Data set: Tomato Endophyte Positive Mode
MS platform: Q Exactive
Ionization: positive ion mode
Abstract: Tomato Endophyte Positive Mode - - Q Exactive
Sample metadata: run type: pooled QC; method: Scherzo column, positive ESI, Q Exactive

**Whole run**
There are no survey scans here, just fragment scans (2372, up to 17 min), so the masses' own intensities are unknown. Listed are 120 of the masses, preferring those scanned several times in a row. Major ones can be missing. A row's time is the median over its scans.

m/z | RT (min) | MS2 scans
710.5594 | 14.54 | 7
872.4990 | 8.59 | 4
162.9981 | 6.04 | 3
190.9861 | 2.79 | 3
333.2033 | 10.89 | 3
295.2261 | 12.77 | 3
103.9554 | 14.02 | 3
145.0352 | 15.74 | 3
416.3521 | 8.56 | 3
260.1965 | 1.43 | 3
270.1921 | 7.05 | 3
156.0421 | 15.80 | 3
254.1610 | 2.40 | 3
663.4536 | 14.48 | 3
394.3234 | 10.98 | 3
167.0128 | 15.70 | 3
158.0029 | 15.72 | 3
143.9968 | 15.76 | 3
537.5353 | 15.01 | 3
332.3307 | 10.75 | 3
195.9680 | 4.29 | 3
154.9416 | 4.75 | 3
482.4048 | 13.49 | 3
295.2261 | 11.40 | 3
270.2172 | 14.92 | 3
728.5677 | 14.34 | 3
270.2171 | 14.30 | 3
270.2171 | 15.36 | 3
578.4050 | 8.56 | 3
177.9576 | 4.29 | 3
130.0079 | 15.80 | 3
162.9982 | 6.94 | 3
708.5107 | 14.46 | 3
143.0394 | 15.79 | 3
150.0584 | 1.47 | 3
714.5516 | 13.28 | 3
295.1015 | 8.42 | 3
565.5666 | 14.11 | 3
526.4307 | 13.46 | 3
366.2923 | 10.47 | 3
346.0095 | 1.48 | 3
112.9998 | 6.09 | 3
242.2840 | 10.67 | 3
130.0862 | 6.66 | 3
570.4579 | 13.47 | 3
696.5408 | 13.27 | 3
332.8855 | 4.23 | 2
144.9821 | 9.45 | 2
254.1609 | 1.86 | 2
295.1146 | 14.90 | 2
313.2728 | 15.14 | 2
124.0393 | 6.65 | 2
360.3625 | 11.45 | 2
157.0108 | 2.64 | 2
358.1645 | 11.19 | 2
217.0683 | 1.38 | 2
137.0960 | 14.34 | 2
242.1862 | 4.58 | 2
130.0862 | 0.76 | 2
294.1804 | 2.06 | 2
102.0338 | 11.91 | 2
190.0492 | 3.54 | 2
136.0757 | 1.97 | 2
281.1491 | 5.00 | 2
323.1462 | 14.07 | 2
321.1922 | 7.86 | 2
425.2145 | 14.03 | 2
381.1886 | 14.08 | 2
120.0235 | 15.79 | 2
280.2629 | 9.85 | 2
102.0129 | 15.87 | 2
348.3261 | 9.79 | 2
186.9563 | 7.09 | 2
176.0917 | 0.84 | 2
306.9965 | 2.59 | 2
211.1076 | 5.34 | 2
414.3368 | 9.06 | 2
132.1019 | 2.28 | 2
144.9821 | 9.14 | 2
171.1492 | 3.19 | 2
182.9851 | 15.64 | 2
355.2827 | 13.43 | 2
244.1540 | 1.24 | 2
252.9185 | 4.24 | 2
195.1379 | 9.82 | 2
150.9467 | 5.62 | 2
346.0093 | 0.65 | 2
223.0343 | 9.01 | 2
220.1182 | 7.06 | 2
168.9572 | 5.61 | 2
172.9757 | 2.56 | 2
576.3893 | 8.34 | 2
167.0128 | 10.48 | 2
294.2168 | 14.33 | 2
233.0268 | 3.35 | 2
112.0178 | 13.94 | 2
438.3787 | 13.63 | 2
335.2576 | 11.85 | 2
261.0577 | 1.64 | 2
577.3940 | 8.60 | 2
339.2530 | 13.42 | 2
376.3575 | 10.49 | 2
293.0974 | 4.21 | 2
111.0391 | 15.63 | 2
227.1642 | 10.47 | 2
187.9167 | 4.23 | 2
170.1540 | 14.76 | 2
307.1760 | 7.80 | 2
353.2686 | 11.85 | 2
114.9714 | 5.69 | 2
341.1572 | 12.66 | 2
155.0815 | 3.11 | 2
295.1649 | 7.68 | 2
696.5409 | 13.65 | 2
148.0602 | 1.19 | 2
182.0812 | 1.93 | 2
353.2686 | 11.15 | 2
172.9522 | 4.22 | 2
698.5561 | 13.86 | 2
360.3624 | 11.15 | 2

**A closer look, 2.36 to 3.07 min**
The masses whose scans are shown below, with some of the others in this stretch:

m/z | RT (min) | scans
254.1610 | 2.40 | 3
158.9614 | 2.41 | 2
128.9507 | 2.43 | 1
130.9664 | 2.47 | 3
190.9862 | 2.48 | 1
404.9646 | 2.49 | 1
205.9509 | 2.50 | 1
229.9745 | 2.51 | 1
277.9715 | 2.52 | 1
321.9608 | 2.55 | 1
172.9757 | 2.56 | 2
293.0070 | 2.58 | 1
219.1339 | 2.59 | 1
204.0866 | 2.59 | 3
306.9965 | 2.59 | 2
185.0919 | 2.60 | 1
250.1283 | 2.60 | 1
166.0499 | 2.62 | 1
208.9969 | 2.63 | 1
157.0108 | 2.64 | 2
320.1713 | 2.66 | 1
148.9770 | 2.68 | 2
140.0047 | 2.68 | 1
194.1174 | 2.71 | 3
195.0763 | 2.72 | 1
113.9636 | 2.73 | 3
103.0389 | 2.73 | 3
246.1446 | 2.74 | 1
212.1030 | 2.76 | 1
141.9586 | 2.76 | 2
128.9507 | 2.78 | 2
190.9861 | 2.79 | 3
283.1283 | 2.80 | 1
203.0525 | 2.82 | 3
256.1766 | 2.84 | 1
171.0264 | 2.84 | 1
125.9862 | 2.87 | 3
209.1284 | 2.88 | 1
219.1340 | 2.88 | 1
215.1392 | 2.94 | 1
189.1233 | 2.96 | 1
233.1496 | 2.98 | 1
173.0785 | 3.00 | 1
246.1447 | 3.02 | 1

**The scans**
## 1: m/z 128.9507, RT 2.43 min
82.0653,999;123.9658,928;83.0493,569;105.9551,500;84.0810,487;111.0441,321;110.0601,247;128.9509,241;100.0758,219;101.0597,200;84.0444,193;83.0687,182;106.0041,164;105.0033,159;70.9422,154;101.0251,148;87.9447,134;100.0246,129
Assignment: Unassigned.

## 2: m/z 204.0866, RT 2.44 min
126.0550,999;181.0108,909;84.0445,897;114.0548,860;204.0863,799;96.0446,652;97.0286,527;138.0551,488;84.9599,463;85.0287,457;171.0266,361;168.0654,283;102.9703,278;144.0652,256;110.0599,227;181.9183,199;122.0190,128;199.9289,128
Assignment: [M+H-H2O]+ of C8H15NO6; probably N-acetylglucosamine, CC(=O)NC1C(O)OC(CO)C(O)C1O or a near isomer. Likely class: Organooxygen compounds.
Structure candidates, most likely first:
  N-acetylglucosamine, CC(=O)NC1C(O)OC(CO)C(O)C1O as [M+H-H2O]+ (37%)
  N-Acetyl-D-Mannosamine, CC(=O)NC(C=O)C(O)C(O)C(O)CO as [M+H-H2O]+ (8%)
  CC1=NC2C(O1)OC(CO)C(O)C2O as [M+H]+ (5%)
  CC(=O)NC1C(O)C(O)OC(CO)C1O as [M+H-H2O]+ (3%)
  none of these (47%)
Fragment ions:
  84.0445 = C4H6NO+
  85.0287 = C4H5O2+
  96.0446 = C5H6NO+
  97.0286 = C5H5O2+
  110.0599 = C6H8NO+ (loss of C2H6O4)
  114.0548 = C5H8NO2+ (loss of C3H6O3)
  126.0550 = C6H8NO2+ (loss of C2H6O3)
  138.0551 = C7H8NO2+
  144.0652 = C6H10NO3+ (loss of C2H4O2)
  168.0654 = C8H10NO3+ (loss of 2 H2O)
  204.0863 = C8H14NO5+ precursor

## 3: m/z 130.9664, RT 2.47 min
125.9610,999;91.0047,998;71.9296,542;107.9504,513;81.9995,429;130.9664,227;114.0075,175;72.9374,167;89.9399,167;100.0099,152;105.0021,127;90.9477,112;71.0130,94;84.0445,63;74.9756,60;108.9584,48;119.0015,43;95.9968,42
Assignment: Likely iron adduct ion: FeC2H5NO2+.

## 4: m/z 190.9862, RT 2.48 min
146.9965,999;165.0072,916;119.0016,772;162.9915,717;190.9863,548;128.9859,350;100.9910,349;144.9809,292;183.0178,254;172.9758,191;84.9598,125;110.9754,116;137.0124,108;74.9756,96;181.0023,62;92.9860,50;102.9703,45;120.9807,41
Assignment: Likely calcium adduct ion: CaC4H7O6+.

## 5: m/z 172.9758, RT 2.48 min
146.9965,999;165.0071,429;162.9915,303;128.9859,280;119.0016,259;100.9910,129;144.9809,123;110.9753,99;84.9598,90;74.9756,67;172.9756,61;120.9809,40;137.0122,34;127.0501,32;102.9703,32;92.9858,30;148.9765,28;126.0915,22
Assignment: Likely calcium adduct ion: CaC4H5O5+.

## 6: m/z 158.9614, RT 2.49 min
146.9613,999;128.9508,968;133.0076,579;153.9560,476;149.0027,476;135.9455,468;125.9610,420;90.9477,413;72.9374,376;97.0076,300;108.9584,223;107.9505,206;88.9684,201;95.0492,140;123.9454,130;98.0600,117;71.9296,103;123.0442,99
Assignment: Likely salt cluster ion.

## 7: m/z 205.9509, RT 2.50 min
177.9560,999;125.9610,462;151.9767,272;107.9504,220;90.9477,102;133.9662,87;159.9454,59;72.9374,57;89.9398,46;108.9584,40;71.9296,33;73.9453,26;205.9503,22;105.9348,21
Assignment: Likely iron adduct ion: FeC4H6O6+.

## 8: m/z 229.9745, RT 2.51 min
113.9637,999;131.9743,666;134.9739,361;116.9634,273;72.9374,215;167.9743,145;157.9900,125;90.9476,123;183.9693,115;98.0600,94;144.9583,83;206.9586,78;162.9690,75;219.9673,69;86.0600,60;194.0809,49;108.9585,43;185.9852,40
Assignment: Likely inorganic or metal-containing ion.

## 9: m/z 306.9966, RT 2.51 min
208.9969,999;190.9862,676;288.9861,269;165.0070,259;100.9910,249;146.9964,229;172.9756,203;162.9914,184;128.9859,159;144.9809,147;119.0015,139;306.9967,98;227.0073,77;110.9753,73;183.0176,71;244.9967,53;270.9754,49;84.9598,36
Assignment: Likely calcium adduct ion: CaC8H11O10+.

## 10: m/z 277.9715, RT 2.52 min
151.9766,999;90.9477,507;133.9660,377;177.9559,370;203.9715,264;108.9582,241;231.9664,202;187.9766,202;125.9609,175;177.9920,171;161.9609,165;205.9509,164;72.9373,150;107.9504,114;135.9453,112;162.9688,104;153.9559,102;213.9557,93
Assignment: Likely inorganic or metal-containing ion.

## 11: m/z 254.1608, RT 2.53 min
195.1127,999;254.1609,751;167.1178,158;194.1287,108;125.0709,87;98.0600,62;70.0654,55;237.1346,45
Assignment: [M+H]+ of C11H19N5O2; a weak lead is Verpacamide A, NC(N)=NCCCC1NC(=O)C2CCCN2C1=O or something close to it. Likely class: Carboxylic acids and derivatives.
Fragment ions:
  70.0654 = C4H8N+
  98.0600 = C5H8NO+
  125.0709 = C6H9N2O+
  167.1178 = C9H15N2O+ (loss of C2H5N3O)
  194.1287 = C10H16N3O+ (loss of CH4N2O)
  195.1127 = C10H15N2O2+ (loss of CH5N3)
  237.1346 = C11H17N4O2+ (loss of NH3)
  254.1609 = C11H20N5O2+ precursor

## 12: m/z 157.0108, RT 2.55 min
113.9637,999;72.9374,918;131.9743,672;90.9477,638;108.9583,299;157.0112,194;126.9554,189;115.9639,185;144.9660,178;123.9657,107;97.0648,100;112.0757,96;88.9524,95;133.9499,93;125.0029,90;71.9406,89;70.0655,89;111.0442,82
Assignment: Likely inorganic or metal-containing ion.

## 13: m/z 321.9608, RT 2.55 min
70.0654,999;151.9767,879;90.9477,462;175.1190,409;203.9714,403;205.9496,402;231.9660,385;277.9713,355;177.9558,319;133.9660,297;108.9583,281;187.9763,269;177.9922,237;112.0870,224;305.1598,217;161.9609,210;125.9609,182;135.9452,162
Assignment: Likely inorganic or metal-containing ion.

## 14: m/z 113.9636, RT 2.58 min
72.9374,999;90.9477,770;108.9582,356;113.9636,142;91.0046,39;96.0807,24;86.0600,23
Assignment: Likely iron adduct ion: FeC2H4NO+.

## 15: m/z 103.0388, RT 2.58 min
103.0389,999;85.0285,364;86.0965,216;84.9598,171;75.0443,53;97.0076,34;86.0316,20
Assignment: Neutral losses: H2O to 85.0285, CO to 75.0443. Low-mass fragments fit 85.0285 C4H5O2+, 75.0443 C3H7O2+.

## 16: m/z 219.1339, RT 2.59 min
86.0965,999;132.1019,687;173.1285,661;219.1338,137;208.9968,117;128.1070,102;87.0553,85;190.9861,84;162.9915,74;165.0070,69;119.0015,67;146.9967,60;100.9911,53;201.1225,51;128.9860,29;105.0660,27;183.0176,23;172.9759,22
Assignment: [M+H]+ of C9H18N2O4; a weak lead is Serylleucine, CC(C)CC(NC(=O)C(N)CO)C(=O)O or something close to it. Likely class: Carboxylic acids and derivatives.
Fragment ions:
  86.0965 = C5H12N+
  87.0553 = C3H7N2O+
  128.1070 = C7H14NO+ (loss of C2H5NO3)
  132.1019 = C6H14NO2+ (loss of C3H5NO2)
  173.1285 = C8H17N2O2+ (loss of CH2O2)
  201.1225 = C9H17N2O3+ (loss of H2O)
  219.1338 = C9H19N2O4+ precursor

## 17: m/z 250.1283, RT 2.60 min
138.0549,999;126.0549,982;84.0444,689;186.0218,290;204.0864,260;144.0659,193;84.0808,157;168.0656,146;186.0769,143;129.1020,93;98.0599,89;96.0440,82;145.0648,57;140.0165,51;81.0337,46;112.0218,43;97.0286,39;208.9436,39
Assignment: [M+H]+ of C10H19NO6; a weak lead is CCOC1OC(CO)C(O)C(O)C1NC(C)=O or something close to it. Likely class: Organooxygen compounds.
Structure candidates for C10H19NO6 [M+H]+, most likely first:
  CCOC1OC(CO)C(O)C(O)C1NC(C)=O (48%)
  none of these (52%)
Fragment ions:
  81.0337 = C5H5O+
  84.0444 = C4H6NO+
  84.0808 = C5H10N+
  96.0440 = C5H6NO+
  98.0599 = C5H8NO+
  126.0549 = C6H8NO2+
  138.0549 = C7H8NO2+
  144.0659 = C6H10NO3+
  168.0656 = C8H10NO3+
  186.0769 = C8H12NO4+
  204.0864 = C8H14NO5+ (loss of C2H6O)

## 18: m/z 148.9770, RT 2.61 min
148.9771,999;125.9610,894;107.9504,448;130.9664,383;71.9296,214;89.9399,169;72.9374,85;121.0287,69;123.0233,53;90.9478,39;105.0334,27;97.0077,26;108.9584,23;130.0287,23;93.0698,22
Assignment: Likely iron adduct ion: FeC2H7NO3+.

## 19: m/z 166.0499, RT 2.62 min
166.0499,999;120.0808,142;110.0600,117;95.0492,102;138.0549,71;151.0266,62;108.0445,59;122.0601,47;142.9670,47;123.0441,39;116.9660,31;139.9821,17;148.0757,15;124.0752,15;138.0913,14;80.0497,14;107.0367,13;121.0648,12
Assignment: Ion C8H8NO3+, likely [M+H]+ of C8H7NO3; structure open.
Structure candidates for C8H7NO3 [M+H]+, most likely first:
  Coixol, COc1ccc2nc(O)oc2c1 (46%)
  5-methoxy-3H-1,3-benzoxazol-2-one, COc1ccc2oc(=O)[nH]c2c1 (11%)
  none of these (43%)
Fragment ions:
  80.0497 = C5H6N+ (loss of C3H2O3)
  95.0492 = C6H7O+ (loss of C2HNO2)
  108.0445 = C6H6NO+ (loss of C2H2O2)
  110.0600 = C6H8NO+ (loss of C2O2)
  122.0601 = C7H8NO+ (loss of CO2)
  123.0441 = C7H7O2+ (loss of HNCO)
  138.0549 = C7H8NO2+ (loss of CO)
  151.0266 = C7H5NO3+•
  166.0499 = C8H8NO3+ precursor

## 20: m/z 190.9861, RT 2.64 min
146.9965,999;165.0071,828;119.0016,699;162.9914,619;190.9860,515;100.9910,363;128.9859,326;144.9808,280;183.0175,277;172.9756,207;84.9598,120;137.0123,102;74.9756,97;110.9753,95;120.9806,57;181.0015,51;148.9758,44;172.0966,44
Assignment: Likely calcium adduct ion: CaC4H7O6+.

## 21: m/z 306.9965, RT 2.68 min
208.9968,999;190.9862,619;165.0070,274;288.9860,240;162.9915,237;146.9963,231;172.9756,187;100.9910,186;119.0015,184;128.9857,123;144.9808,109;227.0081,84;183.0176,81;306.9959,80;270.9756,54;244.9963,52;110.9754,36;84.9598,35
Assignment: Likely calcium adduct ion: CaC8H11O10+.

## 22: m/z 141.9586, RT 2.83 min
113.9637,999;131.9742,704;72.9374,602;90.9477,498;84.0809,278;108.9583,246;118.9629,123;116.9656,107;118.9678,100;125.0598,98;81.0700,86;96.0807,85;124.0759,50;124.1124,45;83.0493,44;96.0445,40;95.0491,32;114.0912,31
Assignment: Likely inorganic or metal-containing ion.

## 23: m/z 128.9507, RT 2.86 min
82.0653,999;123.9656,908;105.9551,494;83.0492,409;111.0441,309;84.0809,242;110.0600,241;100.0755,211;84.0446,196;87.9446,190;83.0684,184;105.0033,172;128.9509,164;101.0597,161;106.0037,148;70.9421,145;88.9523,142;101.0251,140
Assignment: Not annotated.

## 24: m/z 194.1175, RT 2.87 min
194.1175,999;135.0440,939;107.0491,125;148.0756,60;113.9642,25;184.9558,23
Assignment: [M]+ of C11H16NO2; a weak lead is (4-carboxyphenyl)methyl-trimethylazanium, C[N+](C)(C)Cc1ccc(C(=O)O)cc1 or something close to it.
Structure candidates for C11H16NO2 [M]+, most likely first:
  (4-carboxyphenyl)methyl-trimethylazanium, C[N+](C)(C)Cc1ccc(C(=O)O)cc1 (33%)
  (3-carboxyphenyl)methyl-trimethylazanium, C[N+](C)(C)Cc1cccc(C(=O)O)c1 (6%)
  none of these (61%)
Fragment ions:
  107.0491 = C7H7O+ (loss of C4H9NO)
  135.0440 = C8H7O2+ (loss of C3H9N)
  148.0756 = C9H10NO+ (loss of C2H6O)
  194.1175 = C11H16NO2+ precursor

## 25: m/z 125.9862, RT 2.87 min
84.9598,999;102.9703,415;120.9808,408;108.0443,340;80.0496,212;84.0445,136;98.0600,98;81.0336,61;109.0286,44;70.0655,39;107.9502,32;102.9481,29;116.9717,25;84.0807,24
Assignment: Likely calcium adduct ion: CaC3H4NO2+.

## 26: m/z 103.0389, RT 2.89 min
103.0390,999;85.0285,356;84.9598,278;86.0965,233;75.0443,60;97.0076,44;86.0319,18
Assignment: Neutral losses: H2O to 85.0285, CO to 75.0443. Low-mass fragments fit 85.0285 C4H5O2+, 75.0443 C3H7O2+.

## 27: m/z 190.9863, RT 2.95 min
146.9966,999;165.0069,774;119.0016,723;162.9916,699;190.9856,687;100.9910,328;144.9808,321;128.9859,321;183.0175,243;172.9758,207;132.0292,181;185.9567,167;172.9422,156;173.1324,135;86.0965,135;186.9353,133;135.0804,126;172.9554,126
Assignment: Likely calcium adduct ion: CaC4H7O6+.

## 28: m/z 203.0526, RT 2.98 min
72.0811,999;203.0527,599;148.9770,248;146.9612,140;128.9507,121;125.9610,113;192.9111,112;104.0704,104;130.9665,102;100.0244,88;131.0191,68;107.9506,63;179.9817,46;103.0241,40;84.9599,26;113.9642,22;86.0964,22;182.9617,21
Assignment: Best ion formula, uncertain: C6H12NaO6+. A better scan would help confirm this. Some main peaks are unassigned, so the spectrum may be mixed.

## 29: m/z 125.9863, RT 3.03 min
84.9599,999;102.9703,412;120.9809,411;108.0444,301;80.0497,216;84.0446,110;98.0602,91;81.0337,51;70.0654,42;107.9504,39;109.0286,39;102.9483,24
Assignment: Likely calcium adduct ion: CaC3H4NO2+.

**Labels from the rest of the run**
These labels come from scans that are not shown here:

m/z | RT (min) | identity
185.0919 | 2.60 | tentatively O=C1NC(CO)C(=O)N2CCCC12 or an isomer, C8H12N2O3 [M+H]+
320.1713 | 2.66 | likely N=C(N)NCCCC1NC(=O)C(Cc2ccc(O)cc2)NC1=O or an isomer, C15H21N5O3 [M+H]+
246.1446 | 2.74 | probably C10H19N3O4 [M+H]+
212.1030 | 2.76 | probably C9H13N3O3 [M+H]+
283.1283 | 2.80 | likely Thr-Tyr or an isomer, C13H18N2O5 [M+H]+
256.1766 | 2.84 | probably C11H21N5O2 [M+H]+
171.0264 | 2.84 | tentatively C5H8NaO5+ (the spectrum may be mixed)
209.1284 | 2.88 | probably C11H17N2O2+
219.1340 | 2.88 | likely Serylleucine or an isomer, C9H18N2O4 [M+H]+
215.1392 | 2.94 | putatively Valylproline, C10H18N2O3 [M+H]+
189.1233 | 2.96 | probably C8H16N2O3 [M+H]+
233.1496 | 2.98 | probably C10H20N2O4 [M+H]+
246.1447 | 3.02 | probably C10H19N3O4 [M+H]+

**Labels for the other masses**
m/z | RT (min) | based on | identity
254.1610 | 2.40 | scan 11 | tentatively Verpacamide A or an isomer, C11H19N5O2 [M+H]+
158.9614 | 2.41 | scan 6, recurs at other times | probably a salt cluster ion (perhaps background, or a peak's tail)
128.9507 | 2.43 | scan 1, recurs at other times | not assigned (perhaps background, or a peak's tail)
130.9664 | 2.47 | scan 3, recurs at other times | probably an iron adduct ion (perhaps background, or a peak's tail)
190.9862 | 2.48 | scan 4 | probably a calcium adduct ion
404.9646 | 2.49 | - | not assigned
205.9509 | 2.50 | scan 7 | probably an iron adduct ion
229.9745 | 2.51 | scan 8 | probably an inorganic or metal-containing ion
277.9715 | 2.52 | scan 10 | probably an inorganic or metal-containing ion
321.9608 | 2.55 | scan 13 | probably an inorganic or metal-containing ion
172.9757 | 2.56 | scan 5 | probably a calcium adduct ion
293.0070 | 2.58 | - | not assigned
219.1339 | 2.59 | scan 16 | tentatively Serylleucine or an isomer, C9H18N2O4 [M+H]+
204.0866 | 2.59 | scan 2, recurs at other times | likely N-acetylglucosamine or an isomer, C8H15NO6 [M+H-H2O]+ (perhaps background, or a peak's tail)
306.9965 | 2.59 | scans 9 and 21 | probably a calcium adduct ion
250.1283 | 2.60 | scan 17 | tentatively CCOC1OC(CO)C(O)C(O)C1NC(C)=O or an isomer, C10H19NO6 [M+H]+
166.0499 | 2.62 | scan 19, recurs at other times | probably C8H7NO3 [M+H]+ (perhaps background, or a peak's tail)
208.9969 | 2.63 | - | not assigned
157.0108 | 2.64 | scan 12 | probably an inorganic or metal-containing ion
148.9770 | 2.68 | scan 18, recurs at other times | probably an iron adduct ion (perhaps background, or a peak's tail)
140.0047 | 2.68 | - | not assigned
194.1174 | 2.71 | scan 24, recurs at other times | tentatively (4-carboxyphenyl)methyl-trimethylazanium or an isomer, C11H16NO2 [M]+, usually a lab contaminant (perhaps background, or a peak's tail)
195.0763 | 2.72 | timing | probably [M+H-NH3]+ of the molecule that gives 212.1030 (C9H13N3O3)
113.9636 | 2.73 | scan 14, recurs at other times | probably an iron adduct ion (perhaps background, or a peak's tail)
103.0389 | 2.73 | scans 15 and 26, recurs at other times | not assigned (perhaps background, or a peak's tail)
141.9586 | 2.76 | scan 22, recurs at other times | probably an inorganic or metal-containing ion (perhaps background, or a peak's tail)
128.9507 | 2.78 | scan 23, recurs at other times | not assigned (perhaps background, or a peak's tail)
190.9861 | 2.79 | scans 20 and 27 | probably a calcium adduct ion
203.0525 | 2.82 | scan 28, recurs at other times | tentatively C6H12NaO6+ (the spectrum may be mixed) (perhaps background, or a peak's tail)
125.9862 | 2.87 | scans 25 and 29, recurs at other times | probably a calcium adduct ion (perhaps background, or a peak's tail)
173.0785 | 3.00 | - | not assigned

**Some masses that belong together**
- At 2.76 min, 2 masses probably come from one molecule, C9H13N3O3: 212.1030 [M+H]+ and 195.0763 [M+H-NH3]+.